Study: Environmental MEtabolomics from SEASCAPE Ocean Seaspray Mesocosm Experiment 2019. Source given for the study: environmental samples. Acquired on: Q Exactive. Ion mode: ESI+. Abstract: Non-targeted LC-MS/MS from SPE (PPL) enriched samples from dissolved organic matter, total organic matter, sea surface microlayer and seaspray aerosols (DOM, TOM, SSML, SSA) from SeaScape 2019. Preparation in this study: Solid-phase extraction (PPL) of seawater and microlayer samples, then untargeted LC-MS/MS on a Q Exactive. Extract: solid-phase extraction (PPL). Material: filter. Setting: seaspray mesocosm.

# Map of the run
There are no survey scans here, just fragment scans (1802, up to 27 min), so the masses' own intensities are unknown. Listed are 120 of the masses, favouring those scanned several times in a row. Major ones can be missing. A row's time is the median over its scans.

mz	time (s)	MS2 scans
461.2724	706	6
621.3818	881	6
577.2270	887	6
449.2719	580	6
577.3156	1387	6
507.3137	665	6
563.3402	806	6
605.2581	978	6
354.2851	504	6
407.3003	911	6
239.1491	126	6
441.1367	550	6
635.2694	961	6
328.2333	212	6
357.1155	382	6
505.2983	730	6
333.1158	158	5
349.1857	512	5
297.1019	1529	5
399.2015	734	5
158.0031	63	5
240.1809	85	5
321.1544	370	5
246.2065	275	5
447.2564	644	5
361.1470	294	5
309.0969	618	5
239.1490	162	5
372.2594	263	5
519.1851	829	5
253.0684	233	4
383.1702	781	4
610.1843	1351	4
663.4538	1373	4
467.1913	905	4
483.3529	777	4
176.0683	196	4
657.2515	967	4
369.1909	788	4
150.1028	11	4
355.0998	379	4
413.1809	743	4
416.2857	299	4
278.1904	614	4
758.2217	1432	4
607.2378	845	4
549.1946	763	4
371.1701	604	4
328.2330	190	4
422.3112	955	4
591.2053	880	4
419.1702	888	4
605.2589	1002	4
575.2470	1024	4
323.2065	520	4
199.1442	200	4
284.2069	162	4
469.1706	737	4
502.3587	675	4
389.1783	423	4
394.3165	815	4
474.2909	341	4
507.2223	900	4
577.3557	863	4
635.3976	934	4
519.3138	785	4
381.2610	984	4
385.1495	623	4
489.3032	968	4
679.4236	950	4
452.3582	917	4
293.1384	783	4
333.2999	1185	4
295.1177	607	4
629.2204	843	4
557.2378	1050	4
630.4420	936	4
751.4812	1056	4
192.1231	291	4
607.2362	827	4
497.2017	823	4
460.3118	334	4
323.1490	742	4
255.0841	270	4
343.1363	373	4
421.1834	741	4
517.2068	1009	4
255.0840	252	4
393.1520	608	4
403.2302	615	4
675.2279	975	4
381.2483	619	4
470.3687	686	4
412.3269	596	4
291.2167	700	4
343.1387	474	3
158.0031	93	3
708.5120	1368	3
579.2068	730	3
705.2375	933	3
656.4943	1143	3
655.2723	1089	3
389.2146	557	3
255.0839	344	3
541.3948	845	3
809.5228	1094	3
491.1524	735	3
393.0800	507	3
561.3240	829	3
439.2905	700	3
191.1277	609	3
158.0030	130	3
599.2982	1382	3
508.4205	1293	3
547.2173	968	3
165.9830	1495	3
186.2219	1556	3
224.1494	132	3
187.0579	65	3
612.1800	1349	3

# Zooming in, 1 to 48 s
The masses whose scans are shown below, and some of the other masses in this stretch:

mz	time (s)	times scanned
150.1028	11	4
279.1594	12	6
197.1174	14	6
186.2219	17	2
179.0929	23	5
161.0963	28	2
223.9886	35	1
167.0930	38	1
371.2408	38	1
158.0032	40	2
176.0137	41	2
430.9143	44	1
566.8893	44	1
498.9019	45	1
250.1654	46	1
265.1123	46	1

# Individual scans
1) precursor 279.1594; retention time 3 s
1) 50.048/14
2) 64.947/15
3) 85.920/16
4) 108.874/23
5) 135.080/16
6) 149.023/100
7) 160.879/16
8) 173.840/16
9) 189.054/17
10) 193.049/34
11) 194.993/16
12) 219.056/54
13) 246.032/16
C16H23O4+; most likely C16H22O4 as [M+H]+. No structure assigned.

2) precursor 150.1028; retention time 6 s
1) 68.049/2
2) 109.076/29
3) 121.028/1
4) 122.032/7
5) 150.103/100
Ion formula C8H12N3+; adduct and structure open. This scan alone may not settle the call. Estimated probability 0.97.
Peak formulas, by exact mass:
- 68.049 C4H6N+ (C4H6N2 lost)
- 109.076 C6H9N2+ (C2H3N lost)
- 150.103 C8H12N3+ (precursor)

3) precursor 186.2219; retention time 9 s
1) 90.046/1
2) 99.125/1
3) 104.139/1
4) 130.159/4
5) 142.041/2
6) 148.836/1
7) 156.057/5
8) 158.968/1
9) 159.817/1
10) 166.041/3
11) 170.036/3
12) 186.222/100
Ion formula C12H28N+; adduct and structure open.

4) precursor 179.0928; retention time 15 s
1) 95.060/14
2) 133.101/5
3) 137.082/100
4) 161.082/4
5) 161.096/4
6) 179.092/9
Ion formula C8H11N4O+; adduct and structure open. Estimated probability 1.00.
Peak formulas, by exact mass:
- 95.060 C5H7N2+ (C3H4N2O lost)
- 137.082 C6H9N4+ (C2H2O lost)
- 179.092 C8H11N4O+ (precursor)

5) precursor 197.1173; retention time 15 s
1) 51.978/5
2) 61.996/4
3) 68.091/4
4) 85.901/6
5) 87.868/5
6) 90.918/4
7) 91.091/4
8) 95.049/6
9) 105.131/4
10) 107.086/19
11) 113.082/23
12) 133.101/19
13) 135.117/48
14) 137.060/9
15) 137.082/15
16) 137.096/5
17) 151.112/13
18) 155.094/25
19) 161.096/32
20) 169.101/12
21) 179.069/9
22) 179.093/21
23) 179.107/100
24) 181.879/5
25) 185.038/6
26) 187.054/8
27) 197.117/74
Tentatively Loliolide, CC1(C)CC(O)CC2(C)OC(=O)C=C12 or a related isomer (C11H16O3, [M+H]+). Estimated probability 0.53.
Peak formulas, by exact mass:
- 95.049 C6H7O+
- 107.086 C8H11+ (C3H6O3 lost)
- 133.101 C10H13+ (CH2O2 + H2O lost)
- 135.117 C10H15+ (CH2O3 lost)
- 137.060 C8H9O2+ (C3H8O lost)
- 137.096 C9H13O+ (C2H4O2 lost)
- 151.112 C10H15O+ (CH2O2 lost)
- 161.096 C11H13O+ (2 H2O lost)
- 179.107 C11H15O2+ (H2O lost)
- 197.117 C11H17O3+ (precursor)
Structure candidates for C11H16O3 [M+H]+, most likely first:
- 41% Loliolide, CC1(C)CC(O)CC2(C)OC(=O)C=C12
- 59% something else

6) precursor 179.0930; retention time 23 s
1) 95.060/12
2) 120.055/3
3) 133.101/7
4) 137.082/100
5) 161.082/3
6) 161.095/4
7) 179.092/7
C8H11N4O+; most likely C8H10N4O as [M+H]+. No structure assigned. Estimated probability 0.90.
Peak formulas, by exact mass:
- 95.060 C5H7N2+ (C3H4N2O lost)
- 137.082 C6H9N4+ (C2H2O lost)
- 179.092 C8H11N4O+ (precursor)

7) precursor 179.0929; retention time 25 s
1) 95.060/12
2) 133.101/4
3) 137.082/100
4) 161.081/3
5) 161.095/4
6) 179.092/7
C8H11N4O+; most likely C8H10N4O as [M+H]+. No structure assigned. Estimated probability 0.89.
Peak formulas, by exact mass:
- 95.060 C5H7N2+ (C3H4N2O lost)
- 137.082 C6H9N4+ (C2H2O lost)
- 179.092 C8H11N4O+ (precursor)

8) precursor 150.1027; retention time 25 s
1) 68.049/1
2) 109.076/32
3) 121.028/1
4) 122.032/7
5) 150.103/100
Ion formula C8H12N3+; adduct and structure open. Estimated probability 0.99.
Peak formulas, by exact mass:
- 68.049 C4H6N+ (C4H6N2 lost)
- 109.076 C6H9N2+ (C2H3N lost)
- 150.103 C8H12N3+ (precursor)

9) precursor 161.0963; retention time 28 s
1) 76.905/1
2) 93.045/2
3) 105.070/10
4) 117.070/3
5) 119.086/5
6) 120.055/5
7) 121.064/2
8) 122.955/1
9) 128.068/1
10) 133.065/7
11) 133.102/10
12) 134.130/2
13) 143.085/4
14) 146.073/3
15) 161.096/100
Ion formula C11H13O+; adduct and structure open. Possibly formed in the source. Estimated probability 1.00.
Peak formulas, by exact mass:
- 105.070 C8H9+ (C3H4O lost)
- 117.070 C9H9+ (C2H4O lost)
- 119.086 C9H11+ (C2H2O lost)
- 121.064 C8H9O+ (C3H4 lost)
- 133.065 C9H9O+ (C2H4 lost)
- 133.102 C10H13+ (CO lost)
- 143.085 C11H11+ (H2O lost)
- 146.073 C10H10O+•
- 161.096 C11H13O+ (precursor)

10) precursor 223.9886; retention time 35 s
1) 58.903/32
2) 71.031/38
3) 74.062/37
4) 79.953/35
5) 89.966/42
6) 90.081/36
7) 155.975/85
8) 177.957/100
Reads as inorganic or metal-containing ion. Estimated probability 0.65.

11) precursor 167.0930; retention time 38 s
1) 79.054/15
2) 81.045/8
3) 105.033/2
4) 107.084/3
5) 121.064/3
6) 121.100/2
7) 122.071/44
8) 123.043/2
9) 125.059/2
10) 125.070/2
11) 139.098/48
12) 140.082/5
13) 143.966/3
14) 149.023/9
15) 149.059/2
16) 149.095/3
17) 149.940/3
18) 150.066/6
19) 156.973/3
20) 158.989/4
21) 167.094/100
C7H11N4O+; most likely C7H10N4O as [M+H]+. No structure assigned. Estimated probability 0.89.
Peak formulas, by exact mass:
- 81.045 C4H5N2+ (C3H6N2O lost)
- 122.071 C6H8N3+ (CH3NO lost)
- 139.098 C6H11N4+ (CO lost)
- 140.082 C6H10N3O+ (HCN lost)
- 150.066 C7H8N3O+ (NH3 lost)
- 167.094 C7H11N4O+ (precursor)
Structure candidates for C7H10N4O [M+H]+, most likely first:
- 48% 4-amino-5-formamidomethyl-2-methylpyrimidine, Cc1ncc(CNC=O)c(N)n1
- 52% something else

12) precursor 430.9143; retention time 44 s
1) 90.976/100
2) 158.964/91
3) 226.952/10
Reads as salt cluster ion. Estimated probability 0.84.

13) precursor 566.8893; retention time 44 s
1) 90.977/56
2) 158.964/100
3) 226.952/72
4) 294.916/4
Reads as salt cluster ion. Estimated probability 0.80.

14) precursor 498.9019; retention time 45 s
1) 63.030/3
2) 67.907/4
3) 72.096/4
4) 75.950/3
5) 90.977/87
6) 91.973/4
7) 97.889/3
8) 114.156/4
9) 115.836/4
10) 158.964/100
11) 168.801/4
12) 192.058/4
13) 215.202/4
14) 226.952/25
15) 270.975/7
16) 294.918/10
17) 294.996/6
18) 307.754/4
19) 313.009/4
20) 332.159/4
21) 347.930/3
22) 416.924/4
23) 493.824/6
Reads as salt cluster ion. Estimated probability 0.96.

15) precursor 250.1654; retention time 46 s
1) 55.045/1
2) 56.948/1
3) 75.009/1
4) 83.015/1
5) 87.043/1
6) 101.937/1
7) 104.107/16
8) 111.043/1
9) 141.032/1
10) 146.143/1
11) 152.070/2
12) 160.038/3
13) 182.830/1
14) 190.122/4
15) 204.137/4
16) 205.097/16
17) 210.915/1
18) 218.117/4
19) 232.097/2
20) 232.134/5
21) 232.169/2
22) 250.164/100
Mass differences fit C6H10O4 to 104.107. Low-mass fragments fit 104.107 C5H14NO+. Possible markers: 104.107 (choline). No confident formula. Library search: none.

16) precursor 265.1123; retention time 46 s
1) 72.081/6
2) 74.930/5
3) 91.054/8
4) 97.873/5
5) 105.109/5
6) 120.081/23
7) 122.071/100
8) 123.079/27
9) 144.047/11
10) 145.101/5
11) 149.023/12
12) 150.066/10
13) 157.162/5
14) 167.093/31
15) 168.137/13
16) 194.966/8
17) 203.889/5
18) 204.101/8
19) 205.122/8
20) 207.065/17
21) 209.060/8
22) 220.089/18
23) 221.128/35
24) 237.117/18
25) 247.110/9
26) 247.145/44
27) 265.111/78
Ion formula C12H17N4OS+; adduct and structure open. This scan alone may not settle the call. Estimated probability 0.94.
Peak formulas, by exact mass:
- 72.081 C4H10N+
- 91.054 C7H7+
- 120.081 C8H10N+
- 122.071 C6H8N3+
- 123.079 C6H9N3+•
- 144.047 C6H10NOS+
- 150.066 C7H8N3O+
- 167.093 C7H11N4O+ (C5H6S lost)
- 220.089 C11H14N3S+ (CH3NO lost)
- 237.117 C11H17N4S+ (CO lost)
- 265.111 C12H17N4OS+ (precursor)

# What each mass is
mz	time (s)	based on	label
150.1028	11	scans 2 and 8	probably C8H12N3+
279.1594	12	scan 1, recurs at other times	probably C16H22O4 [M+H]+ (perhaps background, or a peak's tail)
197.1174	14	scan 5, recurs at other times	tentatively Loliolide or an isomer, C11H16O3 [M+H]+ (perhaps background, or a peak's tail)
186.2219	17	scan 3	probably C12H28N+
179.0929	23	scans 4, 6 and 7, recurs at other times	probably C8H10N4O [M+H]+ (perhaps background, or a peak's tail)
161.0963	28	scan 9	C11H13O+
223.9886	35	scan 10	probably an inorganic or metal-containing ion
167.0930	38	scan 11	probably C7H10N4O [M+H]+
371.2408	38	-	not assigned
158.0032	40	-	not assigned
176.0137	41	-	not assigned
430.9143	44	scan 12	probably a salt cluster ion
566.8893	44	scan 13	probably a salt cluster ion
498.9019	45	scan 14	probably a salt cluster ion
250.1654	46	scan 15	not assigned
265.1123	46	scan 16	probably C12H17N4OS+